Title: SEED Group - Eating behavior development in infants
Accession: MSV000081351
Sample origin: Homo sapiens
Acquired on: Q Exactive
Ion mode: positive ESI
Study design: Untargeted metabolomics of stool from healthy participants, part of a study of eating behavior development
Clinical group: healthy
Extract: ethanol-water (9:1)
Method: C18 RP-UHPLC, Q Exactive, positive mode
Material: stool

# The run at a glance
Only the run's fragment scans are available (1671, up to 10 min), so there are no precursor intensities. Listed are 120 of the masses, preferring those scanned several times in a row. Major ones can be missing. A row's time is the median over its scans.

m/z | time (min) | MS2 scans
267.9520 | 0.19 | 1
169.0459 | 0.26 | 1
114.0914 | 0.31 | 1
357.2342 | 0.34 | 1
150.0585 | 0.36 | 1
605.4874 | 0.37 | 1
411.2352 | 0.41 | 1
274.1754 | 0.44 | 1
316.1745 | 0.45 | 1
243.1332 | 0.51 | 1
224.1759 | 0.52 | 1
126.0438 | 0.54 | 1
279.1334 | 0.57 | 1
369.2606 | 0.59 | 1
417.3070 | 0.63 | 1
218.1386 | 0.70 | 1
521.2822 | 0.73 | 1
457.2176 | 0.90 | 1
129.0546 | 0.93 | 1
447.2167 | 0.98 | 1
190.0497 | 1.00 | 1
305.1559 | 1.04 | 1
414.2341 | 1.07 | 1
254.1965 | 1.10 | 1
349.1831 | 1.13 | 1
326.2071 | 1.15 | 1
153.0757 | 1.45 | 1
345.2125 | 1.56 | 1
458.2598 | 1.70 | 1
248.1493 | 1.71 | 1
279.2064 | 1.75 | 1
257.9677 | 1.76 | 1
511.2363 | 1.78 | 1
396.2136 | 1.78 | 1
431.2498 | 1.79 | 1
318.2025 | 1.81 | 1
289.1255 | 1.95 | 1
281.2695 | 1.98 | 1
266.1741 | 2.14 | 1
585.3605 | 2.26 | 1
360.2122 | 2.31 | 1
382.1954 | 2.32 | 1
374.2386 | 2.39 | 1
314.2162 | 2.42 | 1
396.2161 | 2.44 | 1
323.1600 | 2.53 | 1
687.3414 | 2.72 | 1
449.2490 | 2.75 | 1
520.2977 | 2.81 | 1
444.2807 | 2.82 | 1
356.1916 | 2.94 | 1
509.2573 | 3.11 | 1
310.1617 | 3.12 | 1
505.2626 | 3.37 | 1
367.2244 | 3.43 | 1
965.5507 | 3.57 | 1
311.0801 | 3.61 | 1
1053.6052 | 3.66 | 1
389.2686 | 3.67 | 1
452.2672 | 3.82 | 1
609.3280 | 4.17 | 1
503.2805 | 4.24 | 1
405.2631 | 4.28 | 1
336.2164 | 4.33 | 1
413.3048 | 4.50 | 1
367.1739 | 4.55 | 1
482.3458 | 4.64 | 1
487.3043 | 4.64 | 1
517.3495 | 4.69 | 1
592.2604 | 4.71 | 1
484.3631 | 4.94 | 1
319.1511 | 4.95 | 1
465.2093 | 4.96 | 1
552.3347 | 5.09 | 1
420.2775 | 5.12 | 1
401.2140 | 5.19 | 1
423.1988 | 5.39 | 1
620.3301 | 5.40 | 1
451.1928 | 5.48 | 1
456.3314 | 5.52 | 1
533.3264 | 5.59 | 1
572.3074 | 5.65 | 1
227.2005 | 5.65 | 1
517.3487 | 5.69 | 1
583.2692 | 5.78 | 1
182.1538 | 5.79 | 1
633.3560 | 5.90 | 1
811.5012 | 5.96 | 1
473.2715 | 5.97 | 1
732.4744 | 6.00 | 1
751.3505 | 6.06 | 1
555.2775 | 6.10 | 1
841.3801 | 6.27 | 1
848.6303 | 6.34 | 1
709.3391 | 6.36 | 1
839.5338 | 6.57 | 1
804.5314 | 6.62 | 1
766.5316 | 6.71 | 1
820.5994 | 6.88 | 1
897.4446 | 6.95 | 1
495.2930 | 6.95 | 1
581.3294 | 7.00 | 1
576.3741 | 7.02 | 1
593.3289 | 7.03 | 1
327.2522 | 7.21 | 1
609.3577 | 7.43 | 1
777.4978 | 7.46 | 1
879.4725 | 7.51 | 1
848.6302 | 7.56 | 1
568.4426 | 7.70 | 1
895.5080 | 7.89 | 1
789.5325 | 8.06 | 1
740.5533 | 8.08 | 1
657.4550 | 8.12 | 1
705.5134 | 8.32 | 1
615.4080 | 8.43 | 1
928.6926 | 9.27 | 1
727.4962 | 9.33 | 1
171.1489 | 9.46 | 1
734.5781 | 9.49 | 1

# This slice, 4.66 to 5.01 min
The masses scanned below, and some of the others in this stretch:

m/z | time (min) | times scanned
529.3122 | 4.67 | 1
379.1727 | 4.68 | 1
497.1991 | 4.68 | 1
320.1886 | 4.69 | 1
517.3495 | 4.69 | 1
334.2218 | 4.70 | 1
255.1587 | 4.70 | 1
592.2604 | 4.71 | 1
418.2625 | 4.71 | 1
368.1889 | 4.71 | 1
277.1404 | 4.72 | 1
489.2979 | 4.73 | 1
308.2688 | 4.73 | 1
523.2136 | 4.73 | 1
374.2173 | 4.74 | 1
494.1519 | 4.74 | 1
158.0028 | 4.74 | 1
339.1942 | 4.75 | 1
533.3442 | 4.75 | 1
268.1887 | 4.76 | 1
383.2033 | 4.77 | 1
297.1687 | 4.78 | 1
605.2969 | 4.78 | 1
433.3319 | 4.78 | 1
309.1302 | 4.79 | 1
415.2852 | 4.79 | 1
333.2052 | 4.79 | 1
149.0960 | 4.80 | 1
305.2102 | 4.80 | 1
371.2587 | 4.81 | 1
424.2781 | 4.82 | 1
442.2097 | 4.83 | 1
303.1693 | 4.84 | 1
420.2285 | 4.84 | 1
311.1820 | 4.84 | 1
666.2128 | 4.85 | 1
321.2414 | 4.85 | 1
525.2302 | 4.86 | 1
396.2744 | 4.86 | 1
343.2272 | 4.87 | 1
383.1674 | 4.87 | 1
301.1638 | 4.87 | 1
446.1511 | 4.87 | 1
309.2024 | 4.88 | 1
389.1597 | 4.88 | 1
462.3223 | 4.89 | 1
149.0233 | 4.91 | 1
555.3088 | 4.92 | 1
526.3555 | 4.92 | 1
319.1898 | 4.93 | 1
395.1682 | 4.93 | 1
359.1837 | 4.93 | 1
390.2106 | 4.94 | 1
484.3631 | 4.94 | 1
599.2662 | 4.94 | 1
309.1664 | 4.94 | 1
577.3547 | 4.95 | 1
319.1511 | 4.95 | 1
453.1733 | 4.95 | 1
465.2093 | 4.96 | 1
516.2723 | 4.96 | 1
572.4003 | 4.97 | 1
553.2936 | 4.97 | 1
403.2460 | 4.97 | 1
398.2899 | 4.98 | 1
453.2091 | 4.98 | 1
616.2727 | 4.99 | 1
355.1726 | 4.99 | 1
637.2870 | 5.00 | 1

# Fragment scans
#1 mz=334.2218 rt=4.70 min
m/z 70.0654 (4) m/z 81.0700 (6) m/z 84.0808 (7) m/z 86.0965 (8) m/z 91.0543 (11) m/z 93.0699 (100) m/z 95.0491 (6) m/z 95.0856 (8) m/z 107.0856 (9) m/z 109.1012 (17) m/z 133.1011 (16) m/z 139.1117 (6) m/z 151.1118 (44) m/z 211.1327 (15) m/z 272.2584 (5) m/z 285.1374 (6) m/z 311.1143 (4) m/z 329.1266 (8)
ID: Ion C16H32NO6+, likely [M+NH4]+ of C16H28O6; structure open. Estimated probability 0.77.
Peaks:
151.1118: C10H15O+
139.1117: C9H15O+
109.1012: C8H13+
107.0856: C8H11+
95.0856: C7H11+
95.0491: C6H7O+
93.0699: C7H9+
91.0543: C7H7+
81.0700: C6H9+

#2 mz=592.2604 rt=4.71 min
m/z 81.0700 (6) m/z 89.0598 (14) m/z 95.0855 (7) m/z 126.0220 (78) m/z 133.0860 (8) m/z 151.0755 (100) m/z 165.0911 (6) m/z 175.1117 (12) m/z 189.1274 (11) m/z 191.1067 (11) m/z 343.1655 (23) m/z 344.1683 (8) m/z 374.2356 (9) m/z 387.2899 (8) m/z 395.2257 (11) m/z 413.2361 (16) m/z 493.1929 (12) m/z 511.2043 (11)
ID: Tentative composition C26H42NO14+. The call may need more than this one scan. Estimated probability 0.64.
Peaks:
511.2043: C21H35O14+ loss of C5H7N
493.1929: C21H33O13+ loss of C5H9NO
413.2361: C18H37O10+
395.2257: C18H35O9+
191.1067: C12H15O2+
189.1274: C13H17O+
175.1117: C12H15O+
165.0911: C10H13O2+
151.0755: C9H11O2+
95.0855: C7H11+
89.0598: C4H9O2+
81.0700: C6H9+

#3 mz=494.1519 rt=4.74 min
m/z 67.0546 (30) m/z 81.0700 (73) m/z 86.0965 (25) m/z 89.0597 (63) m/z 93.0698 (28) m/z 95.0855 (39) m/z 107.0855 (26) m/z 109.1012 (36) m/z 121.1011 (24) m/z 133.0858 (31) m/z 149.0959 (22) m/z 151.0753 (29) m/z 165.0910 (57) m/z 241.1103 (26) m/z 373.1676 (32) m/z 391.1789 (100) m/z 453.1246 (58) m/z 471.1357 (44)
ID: Low-mass fragments fit 121.1011 C9H13+, 109.1012 C8H13+, 107.0855 C8H11+, 95.0855 C7H11+, 93.0698 C7H9+, 89.0597 C4H9O2+, 86.0965 C5H12N+, 81.0700 C6H9+, 67.0546 C5H7+. Often a marker: 89.0597 (polyethylene glycol unit), 86.0965 (leucine or isoleucine immonium); isomers are possible. No confident formula. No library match.

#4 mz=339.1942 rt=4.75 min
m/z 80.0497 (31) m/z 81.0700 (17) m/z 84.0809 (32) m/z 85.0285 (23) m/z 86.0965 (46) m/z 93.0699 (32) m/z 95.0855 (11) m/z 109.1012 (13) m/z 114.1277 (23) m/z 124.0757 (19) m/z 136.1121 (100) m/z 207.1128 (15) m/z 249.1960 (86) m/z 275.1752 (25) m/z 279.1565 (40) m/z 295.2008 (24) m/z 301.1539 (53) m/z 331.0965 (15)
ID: Low-mass fragments fit 136.1121 C9H14N+, 114.1277 C7H16N+, 109.1012 C8H13+, 95.0855 C7H11+, 93.0699 C7H9+, 86.0965 C5H12N+, 85.0285 C4H5O2+, 84.0809 C5H10N+, 81.0700 C6H9+, 80.0497 C5H6N+. Often a marker: 86.0965 (leucine or isoleucine immonium), 84.0809 (lysine or pipecolate immonium); isomers are possible. No confident formula. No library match.

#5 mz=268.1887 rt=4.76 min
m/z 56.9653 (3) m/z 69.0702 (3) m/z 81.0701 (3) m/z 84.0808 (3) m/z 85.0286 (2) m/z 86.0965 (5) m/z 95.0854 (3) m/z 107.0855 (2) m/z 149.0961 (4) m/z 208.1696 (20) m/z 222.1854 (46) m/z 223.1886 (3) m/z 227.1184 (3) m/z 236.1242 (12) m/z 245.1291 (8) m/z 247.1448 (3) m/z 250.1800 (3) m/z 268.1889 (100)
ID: Low-mass fragments fit 95.0854 C7H11+, 86.0965 C5H12N+, 84.0808 C5H10N+, 69.0702 C5H9+. No confident formula. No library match. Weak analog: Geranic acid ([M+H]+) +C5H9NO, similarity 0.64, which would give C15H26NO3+.

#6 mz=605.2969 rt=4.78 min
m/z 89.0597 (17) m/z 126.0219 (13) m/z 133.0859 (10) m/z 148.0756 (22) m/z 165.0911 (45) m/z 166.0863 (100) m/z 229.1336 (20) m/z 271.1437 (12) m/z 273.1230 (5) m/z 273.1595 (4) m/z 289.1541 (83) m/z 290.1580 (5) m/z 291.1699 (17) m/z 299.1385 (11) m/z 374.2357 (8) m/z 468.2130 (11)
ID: Ion C33H41N4O7+, likely [M+H]+ of C33H40N4O7; structure open. Estimated probability 0.82.
Peaks:
468.2130: C25H30N3O6+
299.1385: C17H19N2O3+
291.1699: C16H23N2O3+
289.1541: C16H21N2O3+
273.1595: C16H21N2O2+
273.1230: C15H17N2O3+
271.1437: C16H19N2O2+
229.1336: C14H17N2O+
166.0863: C9H12NO2+
165.0911: C10H13O2+
148.0756: C9H10NO+

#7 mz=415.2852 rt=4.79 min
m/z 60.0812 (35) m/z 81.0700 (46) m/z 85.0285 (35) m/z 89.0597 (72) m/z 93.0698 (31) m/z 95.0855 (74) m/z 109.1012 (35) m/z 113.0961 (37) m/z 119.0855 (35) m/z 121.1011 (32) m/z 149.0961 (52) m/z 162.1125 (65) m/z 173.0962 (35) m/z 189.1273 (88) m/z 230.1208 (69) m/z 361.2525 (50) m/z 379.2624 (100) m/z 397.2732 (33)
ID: Mass differences fit 3 H2O to 361.2525. Low-mass fragments fit 121.1011 C9H13+, 119.0855 C9H11+, 109.1012 C8H13+, 95.0855 C7H11+, 93.0698 C7H9+, 89.0597 C4H9O2+, 85.0285 C4H5O2+, 81.0700 C6H9+, 60.0812 C3H10N+. Often a marker: 89.0597 (polyethylene glycol unit), 85.0285 (the acylcarnitine marker); isomers are possible. No confident formula. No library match.

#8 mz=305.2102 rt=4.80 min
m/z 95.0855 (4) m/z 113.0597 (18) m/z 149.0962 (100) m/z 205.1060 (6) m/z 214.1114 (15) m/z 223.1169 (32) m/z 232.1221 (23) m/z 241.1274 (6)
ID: Tentative composition C19H29O3+. Estimated probability 0.70.
Peaks:
149.0962: C10H13O+
113.0597: C6H9O2+
95.0855: C7H11+

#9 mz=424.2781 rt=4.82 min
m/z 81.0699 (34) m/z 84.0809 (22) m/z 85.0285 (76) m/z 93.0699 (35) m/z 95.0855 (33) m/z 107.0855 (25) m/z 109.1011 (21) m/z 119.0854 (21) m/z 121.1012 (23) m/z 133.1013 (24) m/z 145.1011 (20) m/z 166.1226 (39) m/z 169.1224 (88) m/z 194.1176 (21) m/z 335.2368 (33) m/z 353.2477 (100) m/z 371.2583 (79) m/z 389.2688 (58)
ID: Low-mass fragments fit 145.1011 C11H13+, 121.1012 C9H13+, 119.0854 C9H11+, 109.1011 C8H13+, 107.0855 C8H11+, 95.0855 C7H11+, 93.0699 C7H9+, 85.0285 C4H5O2+, 84.0809 C5H10N+, 81.0699 C6H9+. Often a marker: 84.0809 (lysine or pipecolate immonium); isomers are possible. No confident formula. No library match.

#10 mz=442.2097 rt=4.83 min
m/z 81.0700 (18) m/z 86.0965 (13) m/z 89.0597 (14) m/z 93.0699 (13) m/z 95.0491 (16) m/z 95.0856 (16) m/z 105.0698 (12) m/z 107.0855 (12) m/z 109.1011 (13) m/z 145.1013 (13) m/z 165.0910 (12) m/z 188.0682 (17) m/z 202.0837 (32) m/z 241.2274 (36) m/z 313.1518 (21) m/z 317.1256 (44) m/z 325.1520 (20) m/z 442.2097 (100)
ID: Ion C25H29N3NaO3+, likely [M+Na]+ of C25H29N3O3; structure open. This scan alone may not settle the call. Estimated probability 0.71.
Peaks:
442.2097: C25H29N3NaO3+ (precursor)
325.1520: C17H22N2NaO3+
317.1256: C18H18N2NaO2+
313.1518: C16H22N2NaO3+
202.0837: C10H13NNaO2+
188.0682: C9H11NNaO2+
165.0910: C10H13O2+
145.1013: C11H13+
109.1011: C8H13+
107.0855: C8H11+
105.0698: C8H9+
95.0856: C7H11+
95.0491: C6H7O+
93.0699: C7H9+
86.0965: C5H12N+
81.0700: C6H9+

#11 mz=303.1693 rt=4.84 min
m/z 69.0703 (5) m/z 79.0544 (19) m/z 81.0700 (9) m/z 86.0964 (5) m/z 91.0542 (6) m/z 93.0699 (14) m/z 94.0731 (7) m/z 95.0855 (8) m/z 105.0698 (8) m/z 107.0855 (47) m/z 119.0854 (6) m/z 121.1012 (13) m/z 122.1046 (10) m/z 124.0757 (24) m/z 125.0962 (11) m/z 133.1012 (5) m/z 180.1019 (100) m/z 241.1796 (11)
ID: Low-mass fragments fit 121.1012 C9H13+, 119.0854 C9H11+, 107.0855 C8H11+, 105.0698 C8H9+, 95.0855 C7H11+, 93.0699 C7H9+, 91.0542 C7H7+, 86.0964 C5H12N+, 81.0700 C6H9+, 79.0544 C6H7+, 69.0703 C5H9+. Tentative formulas, best first: C17H23N2O3+, score 0.35. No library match.

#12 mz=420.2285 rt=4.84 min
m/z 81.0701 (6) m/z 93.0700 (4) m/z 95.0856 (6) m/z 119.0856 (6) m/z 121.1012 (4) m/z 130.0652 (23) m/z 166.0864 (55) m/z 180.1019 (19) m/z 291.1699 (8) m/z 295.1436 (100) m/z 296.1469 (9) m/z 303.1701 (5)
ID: Elutes with scan 10, and together they fit one molecule, C25H29N3O3, as [M+Na]+ there and [M+H]+ here. The ion is then C25H30N3O3+.
Peaks:
303.1701: C17H23N2O3+
295.1436: C18H19N2O2+
291.1699: C16H23N2O3+
180.1019: C10H14NO2+
166.0864: C9H12NO2+
130.0652: C9H8N+
121.1012: C9H13+
119.0856: C9H11+
95.0856: C7H11+
93.0700: C7H9+
81.0701: C6H9+

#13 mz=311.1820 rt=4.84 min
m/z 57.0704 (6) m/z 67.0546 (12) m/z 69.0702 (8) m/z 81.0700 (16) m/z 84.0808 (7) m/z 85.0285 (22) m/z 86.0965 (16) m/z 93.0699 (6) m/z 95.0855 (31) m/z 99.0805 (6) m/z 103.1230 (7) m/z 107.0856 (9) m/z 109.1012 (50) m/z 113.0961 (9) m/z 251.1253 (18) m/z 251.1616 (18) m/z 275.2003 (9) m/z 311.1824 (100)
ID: Mass differences fit C2H4O2 to 251.1616. Low-mass fragments fit 109.1012 C8H13+, 107.0856 C8H11+, 103.1230 C5H15N2+, 95.0855 C7H11+, 93.0699 C7H9+, 86.0965 C5H12N+, 85.0285 C4H5O2+, 84.0808 C5H10N+, 81.0700 C6H9+, 69.0702 C5H9+, 67.0546 C5H7+, 57.0704 C4H9+. Often a marker: 86.0965 (leucine or isoleucine immonium); isomers are possible. Tentative formulas, best first: C13H23N6O3+, score 0.16. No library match.

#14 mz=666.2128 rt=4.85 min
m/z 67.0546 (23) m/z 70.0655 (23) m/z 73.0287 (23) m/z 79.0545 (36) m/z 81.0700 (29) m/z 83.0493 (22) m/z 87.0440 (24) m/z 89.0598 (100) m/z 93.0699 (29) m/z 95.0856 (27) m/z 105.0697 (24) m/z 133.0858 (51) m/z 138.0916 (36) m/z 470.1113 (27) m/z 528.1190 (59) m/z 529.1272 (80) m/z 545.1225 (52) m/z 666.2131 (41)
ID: Low-mass fragments fit 138.0916 C8H12NO+, 105.0697 C8H9+, 95.0856 C7H11+, 93.0699 C7H9+, 89.0598 C4H9O2+, 87.0440 C4H7O2+, 83.0493 C5H7O+, 81.0700 C6H9+, 79.0545 C6H7+, 73.0287 C3H5O2+, 70.0655 C4H8N+, 67.0546 C5H7+. Often a marker: 89.0598 (polyethylene glycol unit), 70.0655 (proline immonium); isomers are possible. Tentative formulas, best first: C29H36N3O15+, score 0.39; C22H41N3O18P+, score 0.09. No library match.

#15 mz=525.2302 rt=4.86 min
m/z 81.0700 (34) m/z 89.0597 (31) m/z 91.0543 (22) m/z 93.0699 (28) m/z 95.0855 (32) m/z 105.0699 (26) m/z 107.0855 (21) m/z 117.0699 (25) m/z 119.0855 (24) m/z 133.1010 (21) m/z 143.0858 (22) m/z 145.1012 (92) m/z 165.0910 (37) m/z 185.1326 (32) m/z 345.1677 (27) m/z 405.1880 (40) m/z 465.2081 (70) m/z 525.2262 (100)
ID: Mass differences fit C2H4O2 to 465.2081, C6H12O6 to 345.1677. Low-mass fragments fit 145.1012 C11H13+, 143.0858 C11H11+, 119.0855 C9H11+, 117.0699 C9H9+, 107.0855 C8H11+, 105.0699 C8H9+, 95.0855 C7H11+, 93.0699 C7H9+, 91.0543 C7H7+, 89.0597 C4H9O2+, 81.0700 C6H9+. Often a marker: 91.0543 (benzyl or tropylium), 89.0597 (polyethylene glycol unit); isomers are possible. Tentative formulas, best first: C21H37N2O13+, score 0.27. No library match.

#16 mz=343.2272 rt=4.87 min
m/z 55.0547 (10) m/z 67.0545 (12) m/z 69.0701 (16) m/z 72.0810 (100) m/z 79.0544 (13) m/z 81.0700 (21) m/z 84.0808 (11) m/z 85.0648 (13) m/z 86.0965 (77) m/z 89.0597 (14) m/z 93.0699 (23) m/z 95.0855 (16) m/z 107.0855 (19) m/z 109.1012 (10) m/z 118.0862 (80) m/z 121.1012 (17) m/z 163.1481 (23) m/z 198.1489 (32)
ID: Low-mass fragments fit 163.1481 C12H19+, 121.1012 C9H13+, 118.0862 C5H12NO2+, 109.1012 C8H13+, 107.0855 C8H11+, 95.0855 C7H11+, 93.0699 C7H9+, 89.0597 C4H9O2+, 86.0965 C5H12N+, 84.0808 C5H10N+, 81.0700 C6H9+, 79.0544 C6H7+, 72.0810 C4H10N+, 69.0701 C5H9+, 67.0545 C5H7+, 55.0547 C4H7+. Often a marker: 86.0965 (leucine or isoleucine immonium); isomers are possible. No confident formula. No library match.

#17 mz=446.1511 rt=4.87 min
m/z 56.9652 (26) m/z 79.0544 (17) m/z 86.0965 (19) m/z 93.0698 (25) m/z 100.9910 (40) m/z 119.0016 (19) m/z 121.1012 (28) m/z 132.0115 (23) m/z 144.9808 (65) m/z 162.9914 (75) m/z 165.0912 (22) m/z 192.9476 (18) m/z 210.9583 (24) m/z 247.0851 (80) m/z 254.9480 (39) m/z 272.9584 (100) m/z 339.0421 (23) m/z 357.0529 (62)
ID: Tentative composition C16H24N5O10+. The call may need more than this one scan.

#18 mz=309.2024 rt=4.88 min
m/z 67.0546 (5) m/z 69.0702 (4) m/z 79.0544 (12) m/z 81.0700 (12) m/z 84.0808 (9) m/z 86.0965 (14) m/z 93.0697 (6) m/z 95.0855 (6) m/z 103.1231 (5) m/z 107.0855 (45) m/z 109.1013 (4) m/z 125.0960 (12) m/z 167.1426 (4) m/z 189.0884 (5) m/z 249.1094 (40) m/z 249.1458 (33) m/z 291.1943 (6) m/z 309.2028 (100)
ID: Low-mass fragments fit 109.1013 C8H13+, 107.0855 C8H11+, 103.1231 C5H15N2+, 95.0855 C7H11+, 93.0697 C7H9+, 86.0965 C5H12N+, 84.0808 C5H10N+, 81.0700 C6H9+, 79.0544 C6H7+, 69.0702 C5H9+, 67.0546 C5H7+. Often a marker: 86.0965 (leucine or isoleucine immonium), 84.0808 (lysine or pipecolate immonium); isomers are possible. No confident formula. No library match.

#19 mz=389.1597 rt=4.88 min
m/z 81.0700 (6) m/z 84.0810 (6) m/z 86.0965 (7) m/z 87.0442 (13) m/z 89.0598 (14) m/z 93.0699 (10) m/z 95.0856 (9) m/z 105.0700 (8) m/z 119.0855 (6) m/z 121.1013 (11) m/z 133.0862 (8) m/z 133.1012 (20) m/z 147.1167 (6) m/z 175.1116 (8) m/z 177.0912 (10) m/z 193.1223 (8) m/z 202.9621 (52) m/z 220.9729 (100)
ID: Tentative composition C16H30NaO7S+. Estimated probability 0.56.
Ranked candidates for C16H30O7S [M+Na]+:
1,4-di(hexan-2-yloxy)-1,4-dioxobutane-2-sulfonic acid, CCCCC(C)OC(=O)CC(C(=O)OC(C)CCCC)S(=O)(=O)O (0.10)
CC(C)CC(C)OC(=O)CC(C(=O)OC(C)CC(C)C)S(=O)(=O)O (0.05)
none of these (0.85)
Peaks:
220.9729: C4H6NaO7S+
202.9621: C4H4NaO6S+
193.1223: C12H17O2+
177.0912: C11H13O2+
175.1116: C12H15O+
147.1167: C11H15+
121.1013: C9H13+
119.0855: C9H11+
105.0700: C8H9+
95.0856: C7H11+
93.0699: C7H9+
89.0598: C4H9O2+
87.0442: C4H7O2+
81.0700: C6H9+

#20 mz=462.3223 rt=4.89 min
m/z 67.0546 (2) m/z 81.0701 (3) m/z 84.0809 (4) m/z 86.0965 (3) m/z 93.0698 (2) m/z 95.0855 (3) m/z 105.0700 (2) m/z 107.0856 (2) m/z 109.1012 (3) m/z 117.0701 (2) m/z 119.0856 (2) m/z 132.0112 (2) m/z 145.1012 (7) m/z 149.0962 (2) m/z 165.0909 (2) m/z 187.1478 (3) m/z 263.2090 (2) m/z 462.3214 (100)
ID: Tentative composition C27H44NO5+. Estimated probability 0.57.
Peaks:
462.3214: C27H44NO5+ (precursor)
187.1478: C14H19+
165.0909: C10H13O2+
149.0962: C10H13O+
145.1012: C11H13+
119.0856: C9H11+
117.0701: C9H9+
109.1012: C8H13+
107.0856: C8H11+
105.0700: C8H9+
95.0855: C7H11+
93.0698: C7H9+
86.0965: C5H12N+
84.0809: C5H10N+
81.0701: C6H9+
67.0546: C5H7+

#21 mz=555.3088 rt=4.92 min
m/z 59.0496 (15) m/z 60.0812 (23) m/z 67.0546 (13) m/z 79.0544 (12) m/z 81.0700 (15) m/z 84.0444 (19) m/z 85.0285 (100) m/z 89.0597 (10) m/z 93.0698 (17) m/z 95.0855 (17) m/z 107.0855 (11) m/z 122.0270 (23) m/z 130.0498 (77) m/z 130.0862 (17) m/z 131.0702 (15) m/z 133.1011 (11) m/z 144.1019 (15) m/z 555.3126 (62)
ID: Low-mass fragments fit 130.0498 C5H8NO3+, 107.0855 C8H11+, 95.0855 C7H11+, 93.0698 C7H9+, 89.0597 C4H9O2+, 85.0285 C4H5O2+, 84.0444 C4H6NO+, 81.0700 C6H9+, 79.0544 C6H7+, 67.0546 C5H7+, 60.0812 C3H10N+, 59.0496 C3H7O+. Often a marker: 85.0285 (the acylcarnitine marker), 84.0444 (glutamate or glutamine fragment); isomers are possible. Tentative formulas, best first: C28H47N2O7S+, score 0.14. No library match.

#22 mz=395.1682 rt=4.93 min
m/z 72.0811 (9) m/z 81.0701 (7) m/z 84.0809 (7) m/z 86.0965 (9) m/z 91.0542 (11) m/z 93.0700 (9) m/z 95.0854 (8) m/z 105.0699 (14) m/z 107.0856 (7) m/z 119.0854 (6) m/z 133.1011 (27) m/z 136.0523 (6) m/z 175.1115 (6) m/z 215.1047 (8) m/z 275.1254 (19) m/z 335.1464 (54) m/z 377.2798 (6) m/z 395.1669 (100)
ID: Mass differences fit C2H4O2 to 335.1464, C6H12O6 to 215.1047. Low-mass fragments fit 119.0854 C9H11+, 107.0856 C8H11+, 105.0699 C8H9+, 95.0854 C7H11+, 93.0700 C7H9+, 91.0542 C7H7+, 86.0965 C5H12N+, 84.0809 C5H10N+, 81.0701 C6H9+, 72.0811 C4H10N+. Often a marker: 91.0542 (benzyl or tropylium), 86.0965 (leucine or isoleucine immonium); isomers are possible. No confident formula. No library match.

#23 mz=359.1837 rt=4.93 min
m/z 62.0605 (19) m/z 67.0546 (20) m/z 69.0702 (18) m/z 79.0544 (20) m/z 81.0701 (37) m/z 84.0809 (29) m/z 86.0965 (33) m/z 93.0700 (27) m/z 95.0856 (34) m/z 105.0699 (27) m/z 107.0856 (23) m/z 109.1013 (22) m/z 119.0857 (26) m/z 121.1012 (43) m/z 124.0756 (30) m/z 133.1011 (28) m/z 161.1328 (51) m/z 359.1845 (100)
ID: Low-mass fragments fit 161.1328 C12H17+, 121.1012 C9H13+, 119.0857 C9H11+, 109.1013 C8H13+, 107.0856 C8H11+, 105.0699 C8H9+, 95.0856 C7H11+, 93.0700 C7H9+, 86.0965 C5H12N+, 84.0809 C5H10N+, 81.0701 C6H9+, 79.0544 C6H7+, 69.0702 C5H9+, 67.0546 C5H7+, 62.0605 C2H8NO+. Often a marker: 86.0965 (leucine or isoleucine immonium), 84.0809 (lysine or pipecolate immonium); isomers are possible. No confident formula. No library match.

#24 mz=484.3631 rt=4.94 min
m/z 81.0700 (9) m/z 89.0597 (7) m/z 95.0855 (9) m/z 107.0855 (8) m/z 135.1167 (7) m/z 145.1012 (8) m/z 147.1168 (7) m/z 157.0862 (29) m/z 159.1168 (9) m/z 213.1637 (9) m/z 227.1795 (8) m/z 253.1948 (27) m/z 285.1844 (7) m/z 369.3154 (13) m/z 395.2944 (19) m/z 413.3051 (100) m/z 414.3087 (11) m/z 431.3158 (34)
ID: [M+NH4]+ of C27H46O6; probably CC(CCC(O)C(C)C(=O)O)C1CCC2C3C(O)CC4CC(O)CCC4(C)C3CC(O)C12C or a near isomer. Estimated probability 0.86. Likely class: Steroids and steroid derivatives.
Ranked candidates for C27H46O6 [M+NH4]+:
CC(CCC(O)C(C)C(=O)O)C1CCC2C3C(O)CC4CC(O)CCC4(C)C3CC(O)C12C (0.31)
CC(CCC(O)C(C)C(=O)O)C1C(O)CC2C3C(O)CC4CC(O)CCC4(C)C3CCC21C (0.06)
CCC1C(O)C2C(CC(O)C3(C)C(C(C)CC(CO)C(=O)O)CCC23)C2(C)CCC(O)CC12 (0.04)
CC(CCC(O)C(C)C(=O)O)C1CCC2C3CC(O)C4CC(O)CCC4(C)C3CC(O)C12C (0.03)
none of these (0.56)
Peaks:
431.3158: C27H43O4+ loss of 2 H2O + NH3
413.3051: C27H41O3+
395.2944: C27H39O2+
369.3154: C26H41O+
253.1948: C19H25+
227.1795: C17H23+
213.1637: C16H21+
159.1168: C12H15+
157.0862: C8H13O3+
147.1168: C11H15+
145.1012: C11H13+
135.1167: C10H15+
107.0855: C8H11+
95.0855: C7H11+
81.0700: C6H9+

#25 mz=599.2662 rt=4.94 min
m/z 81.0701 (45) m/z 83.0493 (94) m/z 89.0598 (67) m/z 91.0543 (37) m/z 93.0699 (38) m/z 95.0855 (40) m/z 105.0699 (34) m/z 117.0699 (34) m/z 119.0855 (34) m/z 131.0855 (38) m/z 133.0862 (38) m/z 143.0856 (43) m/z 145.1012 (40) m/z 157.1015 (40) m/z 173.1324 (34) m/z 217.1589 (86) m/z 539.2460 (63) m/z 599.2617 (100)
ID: Mass differences fit C2H4O2 to 539.2460. Low-mass fragments fit 173.1324 C13H17+, 157.1015 C12H13+, 145.1012 C11H13+, 143.0856 C11H11+, 131.0855 C10H11+, 119.0855 C9H11+, 117.0699 C9H9+, 105.0699 C8H9+, 95.0855 C7H11+, 93.0699 C7H9+, 91.0543 C7H7+, 89.0598 C4H9O2+, 81.0701 C6H9+. Often a marker: 91.0543 (benzyl or tropylium), 89.0598 (polyethylene glycol unit); isomers are possible. No confident formula. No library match.

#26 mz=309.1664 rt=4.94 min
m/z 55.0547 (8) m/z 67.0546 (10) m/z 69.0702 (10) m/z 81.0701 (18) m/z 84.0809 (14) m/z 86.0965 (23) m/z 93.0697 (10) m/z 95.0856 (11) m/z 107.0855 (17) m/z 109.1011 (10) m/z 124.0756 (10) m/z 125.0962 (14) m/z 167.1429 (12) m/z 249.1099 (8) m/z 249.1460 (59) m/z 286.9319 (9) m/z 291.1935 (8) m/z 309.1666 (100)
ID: Mass differences fit C2H4O2 to 249.1460. Low-mass fragments fit 109.1011 C8H13+, 107.0855 C8H11+, 95.0856 C7H11+, 93.0697 C7H9+, 86.0965 C5H12N+, 84.0809 C5H10N+, 81.0701 C6H9+, 69.0702 C5H9+, 67.0546 C5H7+, 55.0547 C4H7+. Often a marker: 86.0965 (leucine or isoleucine immonium), 84.0809 (lysine or pipecolate immonium); isomers are possible. Tentative formulas, best first: C12H25N2O7+, score 0.12. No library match.

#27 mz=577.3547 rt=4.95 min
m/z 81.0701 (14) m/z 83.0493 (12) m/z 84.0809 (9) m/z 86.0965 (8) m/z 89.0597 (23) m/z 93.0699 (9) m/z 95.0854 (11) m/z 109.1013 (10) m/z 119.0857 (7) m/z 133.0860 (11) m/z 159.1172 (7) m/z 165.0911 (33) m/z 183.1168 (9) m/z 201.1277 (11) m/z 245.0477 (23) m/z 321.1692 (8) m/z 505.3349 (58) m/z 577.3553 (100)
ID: Low-mass fragments fit 159.1172 C12H15+, 119.0857 C9H11+, 109.1013 C8H13+, 95.0854 C7H11+, 93.0699 C7H9+, 89.0597 C4H9O2+, 86.0965 C5H12N+, 84.0809 C5H10N+, 81.0701 C6H9+. Often a marker: 89.0597 (polyethylene glycol unit), 84.0809 (lysine or pipecolate immonium); isomers are possible. No confident formula. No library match.

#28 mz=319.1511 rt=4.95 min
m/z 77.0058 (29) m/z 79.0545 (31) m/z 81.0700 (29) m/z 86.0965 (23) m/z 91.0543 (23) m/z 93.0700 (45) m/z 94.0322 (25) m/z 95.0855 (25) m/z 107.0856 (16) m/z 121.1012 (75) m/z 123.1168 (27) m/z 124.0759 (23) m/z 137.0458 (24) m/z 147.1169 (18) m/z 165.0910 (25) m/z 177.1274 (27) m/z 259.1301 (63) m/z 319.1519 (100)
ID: Mass differences fit C2H4O2 to 259.1301. Low-mass fragments fit 147.1169 C11H15+, 124.0759 C7H10NO+, 123.1168 C9H15+, 121.1012 C9H13+, 107.0856 C8H11+, 95.0855 C7H11+, 93.0700 C7H9+, 91.0543 C7H7+, 86.0965 C5H12N+, 81.0700 C6H9+, 79.0545 C6H7+. Often a marker: 91.0543 (benzyl or tropylium), 86.0965 (leucine or isoleucine immonium); isomers are possible. No confident formula. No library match.

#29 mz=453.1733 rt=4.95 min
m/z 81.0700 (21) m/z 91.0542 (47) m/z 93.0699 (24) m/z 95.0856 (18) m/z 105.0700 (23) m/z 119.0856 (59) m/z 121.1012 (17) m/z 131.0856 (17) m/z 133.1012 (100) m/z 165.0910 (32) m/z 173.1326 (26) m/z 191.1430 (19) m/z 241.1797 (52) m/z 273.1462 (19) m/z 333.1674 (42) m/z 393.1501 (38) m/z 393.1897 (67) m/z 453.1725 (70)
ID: Ion C20H30NaO10+, likely [M+Na]+ of C20H30O10; structure open. Estimated probability 0.83.
Ranked candidates for C20H30O10 [M+Na]+:
CC(=O)OC(C)CC(CC(CC1CC(OC(C)=O)CC(=O)O1)OC(C)=O)OC(C)=O (0.22)
CC(=O)OCC1C(COC(C)=O)C(COC(C)=O)C(COC(C)=O)C1COC(C)=O (0.04)
none of these (0.74)
Peaks:
453.1725: C20H30NaO10+ (precursor)
393.1501: C18H26NaO8+ loss of C2H4O2
333.1674: C17H26NaO5+
273.1462: C15H22NaO3+
241.1797: C14H25O3+
191.1430: C13H19O+
173.1326: C13H17+
165.0910: C10H13O2+
131.0856: C10H11+
121.1012: C9H13+
119.0856: C9H11+
105.0700: C8H9+
95.0856: C7H11+
93.0699: C7H9+
91.0542: C7H7+
81.0700: C6H9+

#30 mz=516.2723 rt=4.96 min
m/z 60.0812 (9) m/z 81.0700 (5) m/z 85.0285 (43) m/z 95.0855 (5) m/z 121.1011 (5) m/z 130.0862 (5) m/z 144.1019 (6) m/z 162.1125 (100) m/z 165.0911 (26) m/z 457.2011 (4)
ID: Low-mass fragments fit 121.1011 C9H13+, 85.0285 C4H5O2+, 81.0700 C6H9+, 60.0812 C3H10N+. Often a marker: 85.0285 (the acylcarnitine marker); isomers are possible. Tentative formulas, best first: C32H38NO5+, score 0.17. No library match.

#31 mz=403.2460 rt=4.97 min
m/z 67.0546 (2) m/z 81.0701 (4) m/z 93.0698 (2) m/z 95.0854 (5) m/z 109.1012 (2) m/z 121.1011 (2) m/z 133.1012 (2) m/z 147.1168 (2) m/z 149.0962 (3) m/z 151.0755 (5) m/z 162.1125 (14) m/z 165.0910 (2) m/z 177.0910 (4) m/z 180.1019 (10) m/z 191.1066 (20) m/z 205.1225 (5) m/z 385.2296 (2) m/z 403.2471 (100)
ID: Tentative composition C24H35O5+. Another ion of the same compound would help confirm this. Estimated probability 0.62.
Peaks:
403.2471: C24H35O5+ (precursor)
205.1225: C13H17O2+
191.1066: C12H15O2+
177.0910: C11H13O2+
165.0910: C10H13O2+
151.0755: C9H11O2+
149.0962: C10H13O+
147.1168: C11H15+
121.1011: C9H13+
109.1012: C8H13+
95.0854: C7H11+
93.0698: C7H9+
81.0701: C6H9+
67.0546: C5H7+

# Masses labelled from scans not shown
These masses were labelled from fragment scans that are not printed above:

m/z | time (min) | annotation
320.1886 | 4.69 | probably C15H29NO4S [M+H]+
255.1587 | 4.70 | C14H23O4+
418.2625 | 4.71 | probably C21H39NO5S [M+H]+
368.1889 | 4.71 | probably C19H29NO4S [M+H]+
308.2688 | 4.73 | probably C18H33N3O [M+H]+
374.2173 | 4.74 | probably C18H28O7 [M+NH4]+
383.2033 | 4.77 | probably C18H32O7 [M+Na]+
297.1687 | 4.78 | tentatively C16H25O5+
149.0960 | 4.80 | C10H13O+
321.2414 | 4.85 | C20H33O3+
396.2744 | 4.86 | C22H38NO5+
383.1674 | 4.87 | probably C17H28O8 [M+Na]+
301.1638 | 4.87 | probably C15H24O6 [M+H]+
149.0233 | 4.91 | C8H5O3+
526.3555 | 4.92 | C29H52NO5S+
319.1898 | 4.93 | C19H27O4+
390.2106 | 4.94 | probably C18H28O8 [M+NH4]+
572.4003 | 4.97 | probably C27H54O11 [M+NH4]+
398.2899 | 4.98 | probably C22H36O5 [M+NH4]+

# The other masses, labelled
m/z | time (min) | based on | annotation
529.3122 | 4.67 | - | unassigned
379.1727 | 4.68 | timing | probably [M+Na]+ of the molecule that gives 374.2173 (C18H28O7)
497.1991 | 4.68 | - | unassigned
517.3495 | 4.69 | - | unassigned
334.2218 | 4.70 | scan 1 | probably C16H28O6 [M+NH4]+
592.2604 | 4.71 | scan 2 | tentatively C26H42NO14+
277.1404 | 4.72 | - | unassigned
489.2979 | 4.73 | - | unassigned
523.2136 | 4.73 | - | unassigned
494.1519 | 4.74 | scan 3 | unassigned
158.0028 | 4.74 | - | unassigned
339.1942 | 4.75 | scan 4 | unassigned
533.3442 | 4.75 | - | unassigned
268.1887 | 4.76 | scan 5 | unassigned
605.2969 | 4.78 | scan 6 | probably C33H40N4O7 [M+H]+
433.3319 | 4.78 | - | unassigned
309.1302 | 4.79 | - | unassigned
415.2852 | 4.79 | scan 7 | unassigned
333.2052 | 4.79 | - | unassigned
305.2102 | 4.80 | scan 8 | tentatively C19H29O3+
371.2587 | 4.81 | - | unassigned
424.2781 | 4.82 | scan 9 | unassigned
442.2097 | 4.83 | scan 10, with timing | probably [M+Na]+ of the molecule that gives 420.2285 (C25H29N3O3)
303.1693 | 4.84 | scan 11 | unassigned
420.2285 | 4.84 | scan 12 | probably C25H29N3O3 [M+H]+
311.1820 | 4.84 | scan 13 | unassigned
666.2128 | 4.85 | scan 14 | unassigned
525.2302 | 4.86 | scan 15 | unassigned
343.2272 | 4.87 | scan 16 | unassigned
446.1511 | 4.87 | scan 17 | tentatively C16H24N5O10+
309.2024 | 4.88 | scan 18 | unassigned
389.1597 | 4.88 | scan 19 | tentatively C16H30NaO7S+
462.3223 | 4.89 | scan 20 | tentatively C27H44NO5+
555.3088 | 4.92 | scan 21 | unassigned
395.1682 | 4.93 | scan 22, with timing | probably [M+Na]+ of the molecule that gives 390.2106 (C18H28O8)
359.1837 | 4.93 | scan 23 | unassigned
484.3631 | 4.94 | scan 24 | likely CC(CCC(O)C(C)C(=O)O)C1CCC2C3C(O)CC4CC(O)CCC4(C)C3CC(O)C12C or an isomer, C27H46O6 [M+NH4]+
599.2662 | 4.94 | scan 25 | unassigned
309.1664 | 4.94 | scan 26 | unassigned
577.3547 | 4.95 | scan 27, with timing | probably [M+Na]+ of the molecule that gives 572.4003 (C27H54O11)
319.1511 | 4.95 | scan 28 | unassigned
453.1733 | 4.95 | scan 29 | probably C20H30O10 [M+Na]+
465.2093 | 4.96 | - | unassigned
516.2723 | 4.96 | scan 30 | unassigned
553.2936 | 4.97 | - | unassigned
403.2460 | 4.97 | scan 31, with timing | tentatively C24H35O5+, though it may just be [M+Na]+ of the molecule that gives 398.2899 (C22H36O5)
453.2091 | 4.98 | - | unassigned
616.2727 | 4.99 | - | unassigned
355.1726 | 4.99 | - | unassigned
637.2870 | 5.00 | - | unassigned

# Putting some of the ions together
- At 4.74 min, 2 masses probably come from one molecule, C18H28O7: 374.2173 [M+NH4]+ and 379.1727 [M+Na]+.
- At 4.84 min, 2 masses probably come from one molecule, C25H29N3O3: 420.2285 [M+H]+ and 442.2097 [M+Na]+.
- At 4.94 min, 2 masses probably come from one molecule, C18H28O8: 390.2106 [M+NH4]+ and 395.1682 [M+Na]+.
- At 4.97 min, 2 masses probably come from one molecule, C27H54O11: 572.4003 [M+NH4]+ and 577.3547 [M+Na]+.